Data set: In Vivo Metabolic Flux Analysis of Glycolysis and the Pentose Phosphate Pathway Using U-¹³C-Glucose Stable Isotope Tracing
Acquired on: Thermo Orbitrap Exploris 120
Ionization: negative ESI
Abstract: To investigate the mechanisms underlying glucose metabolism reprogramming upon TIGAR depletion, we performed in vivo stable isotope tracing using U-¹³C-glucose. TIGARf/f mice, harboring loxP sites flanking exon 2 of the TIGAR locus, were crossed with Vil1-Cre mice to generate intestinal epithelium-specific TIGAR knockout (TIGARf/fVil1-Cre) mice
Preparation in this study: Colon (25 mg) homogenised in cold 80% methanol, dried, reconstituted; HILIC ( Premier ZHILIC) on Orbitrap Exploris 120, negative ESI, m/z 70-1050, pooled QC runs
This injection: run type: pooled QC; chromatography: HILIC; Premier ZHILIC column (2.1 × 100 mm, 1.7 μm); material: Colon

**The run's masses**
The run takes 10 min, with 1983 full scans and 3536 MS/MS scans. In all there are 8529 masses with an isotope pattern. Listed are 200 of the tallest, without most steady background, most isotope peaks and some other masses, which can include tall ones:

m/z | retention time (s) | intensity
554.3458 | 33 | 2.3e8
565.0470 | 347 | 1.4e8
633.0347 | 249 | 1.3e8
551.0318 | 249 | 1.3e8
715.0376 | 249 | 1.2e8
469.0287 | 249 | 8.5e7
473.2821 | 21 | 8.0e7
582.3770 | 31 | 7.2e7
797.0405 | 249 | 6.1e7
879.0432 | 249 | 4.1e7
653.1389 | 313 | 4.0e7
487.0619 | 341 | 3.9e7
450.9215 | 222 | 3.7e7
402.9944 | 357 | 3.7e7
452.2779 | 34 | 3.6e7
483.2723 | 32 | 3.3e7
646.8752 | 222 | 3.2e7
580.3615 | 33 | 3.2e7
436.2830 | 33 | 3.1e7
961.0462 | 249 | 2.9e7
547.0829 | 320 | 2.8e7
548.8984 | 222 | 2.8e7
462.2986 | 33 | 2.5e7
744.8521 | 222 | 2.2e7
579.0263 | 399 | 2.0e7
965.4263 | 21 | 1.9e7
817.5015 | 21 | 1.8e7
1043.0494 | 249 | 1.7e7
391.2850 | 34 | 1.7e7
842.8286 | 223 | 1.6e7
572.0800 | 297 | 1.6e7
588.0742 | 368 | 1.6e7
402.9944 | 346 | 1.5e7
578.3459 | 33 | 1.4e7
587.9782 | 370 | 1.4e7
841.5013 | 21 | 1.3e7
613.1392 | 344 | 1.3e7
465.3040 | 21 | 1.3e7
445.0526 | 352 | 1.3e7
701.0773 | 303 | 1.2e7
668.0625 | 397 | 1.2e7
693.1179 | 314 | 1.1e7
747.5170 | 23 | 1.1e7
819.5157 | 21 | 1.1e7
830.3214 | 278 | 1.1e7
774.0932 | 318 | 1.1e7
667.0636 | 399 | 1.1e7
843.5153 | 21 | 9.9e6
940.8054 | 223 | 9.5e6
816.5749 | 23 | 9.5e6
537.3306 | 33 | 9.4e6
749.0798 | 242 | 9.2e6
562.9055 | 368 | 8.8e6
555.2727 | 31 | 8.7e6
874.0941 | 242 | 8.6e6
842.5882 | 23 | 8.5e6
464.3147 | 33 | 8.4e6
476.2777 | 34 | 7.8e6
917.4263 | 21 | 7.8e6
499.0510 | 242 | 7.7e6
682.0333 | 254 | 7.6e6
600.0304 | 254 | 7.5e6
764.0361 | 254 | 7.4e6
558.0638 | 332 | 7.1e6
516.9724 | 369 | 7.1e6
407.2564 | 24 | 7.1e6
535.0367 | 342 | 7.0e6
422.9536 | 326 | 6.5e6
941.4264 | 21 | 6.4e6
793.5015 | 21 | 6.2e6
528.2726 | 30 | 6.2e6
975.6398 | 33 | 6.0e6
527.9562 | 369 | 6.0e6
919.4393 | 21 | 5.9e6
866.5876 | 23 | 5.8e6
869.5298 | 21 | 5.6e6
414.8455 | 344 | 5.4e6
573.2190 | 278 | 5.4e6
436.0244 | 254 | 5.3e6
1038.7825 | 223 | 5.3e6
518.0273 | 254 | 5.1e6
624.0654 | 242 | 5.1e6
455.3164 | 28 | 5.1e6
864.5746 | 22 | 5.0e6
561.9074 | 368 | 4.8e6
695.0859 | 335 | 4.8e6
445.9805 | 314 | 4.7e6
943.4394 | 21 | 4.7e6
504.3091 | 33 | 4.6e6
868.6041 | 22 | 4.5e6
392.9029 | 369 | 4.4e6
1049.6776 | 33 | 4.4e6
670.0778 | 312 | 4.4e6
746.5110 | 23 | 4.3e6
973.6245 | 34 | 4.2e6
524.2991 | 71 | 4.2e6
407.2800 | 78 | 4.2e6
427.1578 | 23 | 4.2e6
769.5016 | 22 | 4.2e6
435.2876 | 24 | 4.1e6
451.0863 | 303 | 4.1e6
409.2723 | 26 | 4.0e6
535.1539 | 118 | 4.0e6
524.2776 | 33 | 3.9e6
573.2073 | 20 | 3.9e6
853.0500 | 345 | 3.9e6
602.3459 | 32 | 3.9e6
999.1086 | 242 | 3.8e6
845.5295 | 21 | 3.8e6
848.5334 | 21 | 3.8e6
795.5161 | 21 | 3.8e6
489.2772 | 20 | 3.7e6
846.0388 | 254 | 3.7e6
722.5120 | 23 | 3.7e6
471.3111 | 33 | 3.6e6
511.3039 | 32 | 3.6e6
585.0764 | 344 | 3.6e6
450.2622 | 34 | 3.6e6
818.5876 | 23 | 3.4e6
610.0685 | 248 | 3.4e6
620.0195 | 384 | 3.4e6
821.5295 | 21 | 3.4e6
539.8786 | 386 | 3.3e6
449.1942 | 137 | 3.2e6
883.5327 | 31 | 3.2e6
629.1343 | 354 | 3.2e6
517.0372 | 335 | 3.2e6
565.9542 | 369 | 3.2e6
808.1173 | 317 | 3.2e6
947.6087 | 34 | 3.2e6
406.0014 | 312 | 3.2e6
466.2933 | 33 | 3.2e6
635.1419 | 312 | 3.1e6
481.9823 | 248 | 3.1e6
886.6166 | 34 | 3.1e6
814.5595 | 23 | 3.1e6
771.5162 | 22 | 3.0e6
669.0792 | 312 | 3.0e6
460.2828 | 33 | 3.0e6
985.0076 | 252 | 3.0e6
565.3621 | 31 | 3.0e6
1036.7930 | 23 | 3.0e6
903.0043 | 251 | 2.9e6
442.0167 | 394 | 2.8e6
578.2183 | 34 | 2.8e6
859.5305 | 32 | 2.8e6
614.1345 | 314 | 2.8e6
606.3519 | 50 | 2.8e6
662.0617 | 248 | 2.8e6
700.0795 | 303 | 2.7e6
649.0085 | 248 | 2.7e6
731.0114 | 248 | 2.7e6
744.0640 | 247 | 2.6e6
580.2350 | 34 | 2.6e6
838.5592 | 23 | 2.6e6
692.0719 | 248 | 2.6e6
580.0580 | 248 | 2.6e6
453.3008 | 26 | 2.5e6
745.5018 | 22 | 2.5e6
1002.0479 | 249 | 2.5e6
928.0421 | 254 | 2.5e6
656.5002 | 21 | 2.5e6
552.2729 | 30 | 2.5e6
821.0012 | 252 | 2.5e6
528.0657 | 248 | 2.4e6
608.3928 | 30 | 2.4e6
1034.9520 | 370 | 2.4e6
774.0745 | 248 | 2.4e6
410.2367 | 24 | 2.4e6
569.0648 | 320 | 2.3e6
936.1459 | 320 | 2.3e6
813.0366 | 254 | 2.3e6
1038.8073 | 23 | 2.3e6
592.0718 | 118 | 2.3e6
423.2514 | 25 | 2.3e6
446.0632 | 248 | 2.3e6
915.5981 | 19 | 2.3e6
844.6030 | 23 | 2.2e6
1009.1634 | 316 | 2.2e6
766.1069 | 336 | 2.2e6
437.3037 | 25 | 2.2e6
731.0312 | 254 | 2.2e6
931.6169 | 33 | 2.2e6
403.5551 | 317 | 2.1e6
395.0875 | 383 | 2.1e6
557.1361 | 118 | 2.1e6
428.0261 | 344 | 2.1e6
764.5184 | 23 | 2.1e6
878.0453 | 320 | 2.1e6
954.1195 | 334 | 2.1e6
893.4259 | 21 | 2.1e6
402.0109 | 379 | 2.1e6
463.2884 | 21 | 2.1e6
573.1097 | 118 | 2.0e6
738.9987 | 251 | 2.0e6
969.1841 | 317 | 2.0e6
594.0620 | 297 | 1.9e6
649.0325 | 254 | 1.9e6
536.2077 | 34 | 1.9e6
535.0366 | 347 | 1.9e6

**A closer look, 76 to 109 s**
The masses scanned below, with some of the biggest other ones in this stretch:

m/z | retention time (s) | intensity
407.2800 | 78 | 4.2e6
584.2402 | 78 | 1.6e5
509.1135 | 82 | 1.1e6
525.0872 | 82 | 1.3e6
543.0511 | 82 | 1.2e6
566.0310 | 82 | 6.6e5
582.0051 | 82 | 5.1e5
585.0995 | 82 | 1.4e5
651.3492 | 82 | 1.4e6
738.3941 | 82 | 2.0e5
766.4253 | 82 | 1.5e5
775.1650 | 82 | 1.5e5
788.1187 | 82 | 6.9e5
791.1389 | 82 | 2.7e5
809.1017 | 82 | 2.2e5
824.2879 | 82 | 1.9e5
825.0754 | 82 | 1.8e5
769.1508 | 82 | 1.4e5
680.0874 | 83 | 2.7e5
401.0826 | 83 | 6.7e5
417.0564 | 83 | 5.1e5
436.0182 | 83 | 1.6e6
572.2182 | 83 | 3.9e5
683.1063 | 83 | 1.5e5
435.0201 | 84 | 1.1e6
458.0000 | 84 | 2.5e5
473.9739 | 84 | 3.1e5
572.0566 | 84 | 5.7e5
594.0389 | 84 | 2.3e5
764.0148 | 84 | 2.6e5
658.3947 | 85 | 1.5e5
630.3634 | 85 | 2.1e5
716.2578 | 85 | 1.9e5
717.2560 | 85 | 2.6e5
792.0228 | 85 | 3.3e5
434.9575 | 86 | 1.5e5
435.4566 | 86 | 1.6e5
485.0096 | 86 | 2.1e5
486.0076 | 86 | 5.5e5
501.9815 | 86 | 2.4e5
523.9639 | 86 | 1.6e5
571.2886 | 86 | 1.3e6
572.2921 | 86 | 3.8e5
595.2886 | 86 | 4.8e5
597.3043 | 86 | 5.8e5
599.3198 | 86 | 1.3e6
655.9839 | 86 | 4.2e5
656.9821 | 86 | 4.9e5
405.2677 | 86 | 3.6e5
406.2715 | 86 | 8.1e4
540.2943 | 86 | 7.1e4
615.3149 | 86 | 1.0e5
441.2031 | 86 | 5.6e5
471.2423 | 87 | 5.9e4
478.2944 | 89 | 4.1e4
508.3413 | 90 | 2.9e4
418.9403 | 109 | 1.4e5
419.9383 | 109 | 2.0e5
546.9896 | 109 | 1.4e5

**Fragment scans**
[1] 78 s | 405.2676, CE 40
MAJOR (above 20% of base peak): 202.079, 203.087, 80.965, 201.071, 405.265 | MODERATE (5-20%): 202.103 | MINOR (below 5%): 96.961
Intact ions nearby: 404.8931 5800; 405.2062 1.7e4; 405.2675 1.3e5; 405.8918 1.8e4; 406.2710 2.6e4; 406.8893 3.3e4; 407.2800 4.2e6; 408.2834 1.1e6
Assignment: Ion C21H41O5S-; neutral C21H42O5S, RDBE 1; structure open.
Peak assignments: m/z 80.965 HO3S- | m/z 96.961 HO4S- | m/z 405.265 C21H41O5S- (precursor)

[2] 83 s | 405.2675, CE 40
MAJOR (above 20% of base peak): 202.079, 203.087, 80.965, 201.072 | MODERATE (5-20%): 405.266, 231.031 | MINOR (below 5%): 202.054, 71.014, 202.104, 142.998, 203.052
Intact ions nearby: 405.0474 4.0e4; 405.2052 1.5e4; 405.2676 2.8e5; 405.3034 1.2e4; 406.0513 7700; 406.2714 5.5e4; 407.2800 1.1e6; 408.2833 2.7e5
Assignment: Candidate ion formulas, none certain: C21H41O5S- 0.43. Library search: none.

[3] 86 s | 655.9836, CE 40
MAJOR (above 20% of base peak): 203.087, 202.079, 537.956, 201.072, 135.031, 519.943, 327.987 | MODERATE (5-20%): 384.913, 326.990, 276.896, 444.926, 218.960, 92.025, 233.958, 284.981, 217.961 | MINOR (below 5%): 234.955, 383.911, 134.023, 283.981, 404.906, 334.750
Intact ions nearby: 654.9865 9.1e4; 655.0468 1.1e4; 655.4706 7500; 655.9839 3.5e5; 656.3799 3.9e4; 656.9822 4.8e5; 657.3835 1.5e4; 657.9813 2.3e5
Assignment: By mass alone: 135.031 C5H3N4O-, 92.025 C4H2N3-. Formula: undetermined. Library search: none.

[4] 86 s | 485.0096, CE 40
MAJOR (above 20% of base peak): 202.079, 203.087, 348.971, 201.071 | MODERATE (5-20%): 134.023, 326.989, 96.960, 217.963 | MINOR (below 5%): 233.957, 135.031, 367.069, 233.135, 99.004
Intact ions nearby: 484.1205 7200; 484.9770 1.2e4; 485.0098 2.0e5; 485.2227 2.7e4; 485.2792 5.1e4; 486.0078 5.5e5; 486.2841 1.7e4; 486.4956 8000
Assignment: Reads as copper adduct ion (CuC11H21N3O12Cl-). (p = 0.60)

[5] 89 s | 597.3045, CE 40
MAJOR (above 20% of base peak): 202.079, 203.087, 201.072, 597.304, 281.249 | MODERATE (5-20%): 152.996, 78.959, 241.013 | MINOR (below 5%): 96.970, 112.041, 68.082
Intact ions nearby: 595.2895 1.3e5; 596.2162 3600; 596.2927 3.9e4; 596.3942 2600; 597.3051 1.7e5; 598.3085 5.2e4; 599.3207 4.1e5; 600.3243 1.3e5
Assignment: Fragments are those of a lysophosphatidylinositol. Mass fits LPI 18:1, C27H51O12P, as [M-H]-.
Peak assignments: m/z 78.959 O3P- | m/z 152.996 C3H6O5P- | m/z 241.013 C6H10O8P- | m/z 281.249 C18H33O2- | m/z 597.304 C27H50O12P- (precursor)

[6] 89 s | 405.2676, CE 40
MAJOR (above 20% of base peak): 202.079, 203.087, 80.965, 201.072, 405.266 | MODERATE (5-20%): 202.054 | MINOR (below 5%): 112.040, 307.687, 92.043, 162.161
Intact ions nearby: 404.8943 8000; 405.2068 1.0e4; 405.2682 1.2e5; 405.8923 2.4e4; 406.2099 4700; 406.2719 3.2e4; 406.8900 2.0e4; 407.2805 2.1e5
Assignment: Candidate ion formulas, none certain: C21H41O5S- 0.26. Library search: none.

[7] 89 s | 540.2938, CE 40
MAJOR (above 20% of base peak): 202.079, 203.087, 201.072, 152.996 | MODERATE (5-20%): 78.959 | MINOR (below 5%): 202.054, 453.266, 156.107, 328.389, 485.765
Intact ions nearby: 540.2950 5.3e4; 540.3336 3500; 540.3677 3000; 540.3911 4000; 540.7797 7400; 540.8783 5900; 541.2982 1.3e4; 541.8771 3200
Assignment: Best ion formula, uncertain: C24H47NO10P-. This ion alone may not settle the call. (p = 0.86).
Peak assignments: m/z 78.959 O3P- | m/z 152.996 C3H6O5P-

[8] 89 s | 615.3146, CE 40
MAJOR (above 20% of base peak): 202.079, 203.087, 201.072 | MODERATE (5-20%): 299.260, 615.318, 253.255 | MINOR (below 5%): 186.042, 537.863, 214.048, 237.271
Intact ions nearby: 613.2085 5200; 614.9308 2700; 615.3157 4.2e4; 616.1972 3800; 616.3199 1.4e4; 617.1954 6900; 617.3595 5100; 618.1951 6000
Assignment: Best ion formula, uncertain: C27H52O13P-. This ion alone may not settle the call. (p = 0.85).
Peak assignments: m/z 299.260 C18H35O3- | m/z 615.318 C27H52O13P- (precursor)

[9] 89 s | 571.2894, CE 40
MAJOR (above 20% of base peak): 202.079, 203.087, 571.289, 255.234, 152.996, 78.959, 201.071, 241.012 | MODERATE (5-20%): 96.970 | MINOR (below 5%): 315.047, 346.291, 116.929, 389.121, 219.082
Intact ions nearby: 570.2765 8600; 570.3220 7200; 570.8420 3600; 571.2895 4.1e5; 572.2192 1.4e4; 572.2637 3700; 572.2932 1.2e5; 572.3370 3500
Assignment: Level 3: LPI 16:0 | C25H49O12P | [M-H]-.
Peak assignments: m/z 78.959 O3P- | m/z 96.970 H2O4P- | m/z 152.996 C3H6O5P- | m/z 241.012 C6H10O8P- | m/z 255.234 C16H31O2- | m/z 571.289 C25H48O12P- (precursor)

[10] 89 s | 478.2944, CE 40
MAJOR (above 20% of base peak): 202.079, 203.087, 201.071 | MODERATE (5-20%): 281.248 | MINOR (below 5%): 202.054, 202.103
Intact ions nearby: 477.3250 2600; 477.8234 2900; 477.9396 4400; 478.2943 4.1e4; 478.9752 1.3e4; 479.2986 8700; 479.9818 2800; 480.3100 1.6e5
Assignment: Best ion formula, uncertain: C23H45NO7P-. (p = 0.66). Likely class: Glycerophospholipids.
Peak assignments: m/z 281.248 C18H33O2-

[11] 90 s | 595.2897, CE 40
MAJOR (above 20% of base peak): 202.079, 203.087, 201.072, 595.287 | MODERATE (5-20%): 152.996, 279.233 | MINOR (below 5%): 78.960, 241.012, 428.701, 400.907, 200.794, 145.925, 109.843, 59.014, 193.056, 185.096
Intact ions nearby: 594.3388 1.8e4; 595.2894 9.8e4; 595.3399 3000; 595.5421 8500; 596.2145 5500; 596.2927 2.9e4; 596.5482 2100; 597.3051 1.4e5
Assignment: Lipid: LPI 18:2 (C27H49O12P, [M-H]-).
Peak assignments: m/z 78.960 O3P- | m/z 152.996 C3H6O5P- | m/z 279.233 C18H31O2- | m/z 595.287 C27H48O12P- (precursor)

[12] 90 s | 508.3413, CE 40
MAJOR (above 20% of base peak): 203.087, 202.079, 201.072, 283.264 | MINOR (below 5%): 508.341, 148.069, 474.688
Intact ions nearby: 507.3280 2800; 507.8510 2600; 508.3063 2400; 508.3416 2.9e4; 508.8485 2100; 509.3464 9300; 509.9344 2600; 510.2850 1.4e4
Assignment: Candidate ion formulas, none certain: C25H51NO7P- 0.33; C32H46NO4- 0.16. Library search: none.

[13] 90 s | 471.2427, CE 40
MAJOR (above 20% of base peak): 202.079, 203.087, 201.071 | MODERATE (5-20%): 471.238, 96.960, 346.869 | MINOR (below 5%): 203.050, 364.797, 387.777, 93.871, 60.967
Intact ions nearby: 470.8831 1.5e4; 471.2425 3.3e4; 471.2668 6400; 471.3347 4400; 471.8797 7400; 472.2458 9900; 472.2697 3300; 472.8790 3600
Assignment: Candidate ion formulas, none certain: C24H39O7S- 0.13. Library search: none.

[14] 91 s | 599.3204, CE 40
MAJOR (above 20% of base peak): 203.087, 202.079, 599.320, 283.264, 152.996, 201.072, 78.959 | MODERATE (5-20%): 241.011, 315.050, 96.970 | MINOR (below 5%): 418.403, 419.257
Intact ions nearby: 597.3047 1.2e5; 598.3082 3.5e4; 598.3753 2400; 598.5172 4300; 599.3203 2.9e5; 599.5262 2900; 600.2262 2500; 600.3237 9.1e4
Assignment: Fragments are those of a lysophosphatidylinositol. Mass fits LPI 18:0, C27H53O12P, as [M-H]-.
Peak assignments: m/z 78.959 O3P- | m/z 96.970 H2O4P- | m/z 152.996 C3H6O5P- | m/z 241.011 C6H10O8P- | m/z 283.264 C18H35O2- | m/z 599.320 C27H52O12P- (precursor)

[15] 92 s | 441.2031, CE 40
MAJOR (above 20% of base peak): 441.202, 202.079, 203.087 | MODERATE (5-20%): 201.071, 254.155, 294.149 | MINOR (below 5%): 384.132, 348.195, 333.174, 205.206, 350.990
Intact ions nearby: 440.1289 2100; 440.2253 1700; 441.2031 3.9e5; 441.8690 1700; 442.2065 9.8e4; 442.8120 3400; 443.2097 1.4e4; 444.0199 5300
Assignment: Candidate ion formulas, none certain: C24H29N2O6- 0.72. The first would be C24H30N2O6 as [M-H]-. If C24H29N2O6-: assigned ions: 294.149 C19H20NO2-, 254.155 C17H20NO-. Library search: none.

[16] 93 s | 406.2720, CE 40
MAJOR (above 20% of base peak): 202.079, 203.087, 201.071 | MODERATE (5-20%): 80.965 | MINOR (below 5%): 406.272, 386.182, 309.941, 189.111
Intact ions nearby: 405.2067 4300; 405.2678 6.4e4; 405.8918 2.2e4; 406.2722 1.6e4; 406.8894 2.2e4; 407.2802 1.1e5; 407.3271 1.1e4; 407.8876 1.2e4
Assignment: The ion is C20H41NO5P-. This ion alone may not settle the call. The spectrum may be mixed.

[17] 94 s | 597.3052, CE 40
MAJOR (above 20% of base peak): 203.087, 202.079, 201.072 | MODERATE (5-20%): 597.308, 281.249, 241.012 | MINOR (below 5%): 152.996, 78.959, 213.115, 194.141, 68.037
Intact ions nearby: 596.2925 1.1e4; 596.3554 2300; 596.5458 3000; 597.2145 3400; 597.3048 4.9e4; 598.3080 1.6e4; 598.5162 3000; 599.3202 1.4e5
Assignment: C27H50O12P-; most likely C27H51O12P as [M-H]-. No structure assigned. (p = 0.89). Likely class: Glycerophospholipids.
Peak assignments: m/z 78.959 O3P- | m/z 152.996 C3H6O5P- | m/z 241.012 C6H10O8P- | m/z 281.249 C18H33O2- | m/z 597.308 C27H50O12P- (precursor)

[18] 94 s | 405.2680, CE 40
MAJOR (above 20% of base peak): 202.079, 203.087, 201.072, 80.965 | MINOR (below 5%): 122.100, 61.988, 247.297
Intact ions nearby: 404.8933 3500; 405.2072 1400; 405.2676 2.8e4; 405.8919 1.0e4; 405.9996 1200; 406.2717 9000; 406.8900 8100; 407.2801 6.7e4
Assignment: Candidate ion formulas, none certain: C21H41O5S- 0.14. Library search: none.

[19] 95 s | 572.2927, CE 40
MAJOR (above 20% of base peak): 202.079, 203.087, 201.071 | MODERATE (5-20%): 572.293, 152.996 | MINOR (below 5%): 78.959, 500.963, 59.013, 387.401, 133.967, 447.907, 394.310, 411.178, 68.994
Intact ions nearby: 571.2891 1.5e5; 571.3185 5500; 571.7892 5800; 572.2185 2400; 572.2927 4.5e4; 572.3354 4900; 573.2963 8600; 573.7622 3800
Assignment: A weak lead: LPI 16:0, C25H49O12P, [M-H]-. What was isolated is the M+1 isotope of that ion. (p = 0.61)

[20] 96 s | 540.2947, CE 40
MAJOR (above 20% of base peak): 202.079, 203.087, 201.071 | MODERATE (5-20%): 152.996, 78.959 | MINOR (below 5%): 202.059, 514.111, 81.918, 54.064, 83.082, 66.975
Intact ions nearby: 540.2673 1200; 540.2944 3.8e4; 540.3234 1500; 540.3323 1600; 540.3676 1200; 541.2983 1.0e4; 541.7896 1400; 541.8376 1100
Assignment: Candidate ion formulas, none certain: C24H47NO10P- 0.49. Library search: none.

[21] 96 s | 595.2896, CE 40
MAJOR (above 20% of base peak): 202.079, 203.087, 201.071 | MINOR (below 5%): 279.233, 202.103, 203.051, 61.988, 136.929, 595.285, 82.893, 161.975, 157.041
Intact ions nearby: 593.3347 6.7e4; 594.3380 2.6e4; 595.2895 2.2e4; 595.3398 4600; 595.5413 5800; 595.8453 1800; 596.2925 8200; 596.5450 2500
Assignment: A weak lead: LPI 18:2, C27H49O12P, [M-H]-. (p = 0.62).
Peak assignments: m/z 279.233 C18H31O2- | m/z 595.285 C27H48O12P- (precursor)

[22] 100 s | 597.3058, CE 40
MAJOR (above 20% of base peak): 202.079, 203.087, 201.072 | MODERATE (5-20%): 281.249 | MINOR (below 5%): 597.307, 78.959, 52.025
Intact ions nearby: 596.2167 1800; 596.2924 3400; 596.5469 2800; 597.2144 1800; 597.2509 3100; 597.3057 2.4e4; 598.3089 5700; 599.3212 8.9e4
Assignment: C27H50O12P-; most likely C27H51O12P as [M-H]-. No structure assigned. (p = 0.87). Likely class: Glycerophospholipids.
Peak assignments: m/z 281.249 C18H33O2- | m/z 597.307 C27H50O12P- (precursor)

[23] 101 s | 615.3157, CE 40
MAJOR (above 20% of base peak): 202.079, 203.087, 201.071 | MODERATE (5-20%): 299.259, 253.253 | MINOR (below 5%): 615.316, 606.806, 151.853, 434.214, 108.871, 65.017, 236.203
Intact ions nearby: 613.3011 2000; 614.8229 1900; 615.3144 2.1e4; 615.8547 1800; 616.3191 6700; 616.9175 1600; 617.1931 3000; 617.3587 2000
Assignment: Candidate ion formulas, none certain: C34H47O10- 0.23. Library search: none.

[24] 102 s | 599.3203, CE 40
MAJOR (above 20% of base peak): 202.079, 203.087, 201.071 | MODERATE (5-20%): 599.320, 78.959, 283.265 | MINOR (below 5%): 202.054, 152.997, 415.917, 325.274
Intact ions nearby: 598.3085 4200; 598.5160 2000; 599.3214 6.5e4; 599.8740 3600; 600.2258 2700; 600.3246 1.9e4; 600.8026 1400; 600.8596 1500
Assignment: Probably LPI 18:0, C27H53O12P, as [M-H]-. A better scan would help confirm this. (p = 0.71).
Peak assignments: m/z 78.959 O3P- | m/z 283.265 C18H35O2- | m/z 599.320 C27H52O12P- (precursor)

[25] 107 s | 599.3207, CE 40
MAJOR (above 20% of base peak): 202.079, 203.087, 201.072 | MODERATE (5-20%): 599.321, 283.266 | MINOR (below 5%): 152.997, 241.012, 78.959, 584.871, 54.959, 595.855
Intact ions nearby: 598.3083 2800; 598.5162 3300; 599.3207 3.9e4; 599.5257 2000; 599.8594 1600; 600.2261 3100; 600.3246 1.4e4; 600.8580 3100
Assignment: A weak lead: LPI 18:0, C27H53O12P, [M-H]-. A better scan would help confirm this. (p = 0.69)

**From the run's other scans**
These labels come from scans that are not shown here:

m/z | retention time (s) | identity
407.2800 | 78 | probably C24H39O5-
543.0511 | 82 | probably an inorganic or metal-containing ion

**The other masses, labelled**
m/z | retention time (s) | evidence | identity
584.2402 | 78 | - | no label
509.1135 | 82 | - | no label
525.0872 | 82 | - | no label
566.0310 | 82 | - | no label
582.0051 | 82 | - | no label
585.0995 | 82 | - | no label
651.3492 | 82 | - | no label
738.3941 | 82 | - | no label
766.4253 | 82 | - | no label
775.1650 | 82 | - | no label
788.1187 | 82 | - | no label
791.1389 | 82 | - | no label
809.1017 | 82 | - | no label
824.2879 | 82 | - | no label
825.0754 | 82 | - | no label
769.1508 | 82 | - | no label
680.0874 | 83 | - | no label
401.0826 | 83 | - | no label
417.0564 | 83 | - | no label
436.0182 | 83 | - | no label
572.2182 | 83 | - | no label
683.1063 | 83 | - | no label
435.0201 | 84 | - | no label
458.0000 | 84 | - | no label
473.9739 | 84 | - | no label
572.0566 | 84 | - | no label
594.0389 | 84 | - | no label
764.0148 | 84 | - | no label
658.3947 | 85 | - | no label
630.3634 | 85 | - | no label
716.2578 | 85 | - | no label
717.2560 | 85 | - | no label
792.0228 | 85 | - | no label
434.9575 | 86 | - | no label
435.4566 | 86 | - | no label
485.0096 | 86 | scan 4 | probably a copper adduct ion
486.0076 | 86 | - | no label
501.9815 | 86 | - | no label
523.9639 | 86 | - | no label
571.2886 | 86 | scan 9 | LPI 16:0, C25H49O12P [M-H]-
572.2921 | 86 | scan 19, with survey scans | probably an isotope peak of 571.2886
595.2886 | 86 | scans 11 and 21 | LPI 18:2, C27H49O12P [M-H]-
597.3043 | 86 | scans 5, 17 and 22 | LPI 18:1, C27H51O12P [M-H]-
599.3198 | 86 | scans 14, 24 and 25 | LPI 18:0, C27H53O12P [M-H]-
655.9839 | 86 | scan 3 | no label
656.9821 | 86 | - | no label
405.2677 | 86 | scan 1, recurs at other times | C21H41O5S- (perhaps background, or a peak's tail)
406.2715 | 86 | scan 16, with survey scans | probably an isotope peak of 405.2677, and not the ion that its scan alone suggests
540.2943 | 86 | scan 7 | tentatively C24H47NO10P-
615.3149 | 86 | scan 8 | tentatively C27H52O13P-
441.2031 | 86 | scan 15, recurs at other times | no label (perhaps background, or a peak's tail)
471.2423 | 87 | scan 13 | no label
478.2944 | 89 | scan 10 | tentatively C23H45NO7P-
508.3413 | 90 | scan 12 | no label
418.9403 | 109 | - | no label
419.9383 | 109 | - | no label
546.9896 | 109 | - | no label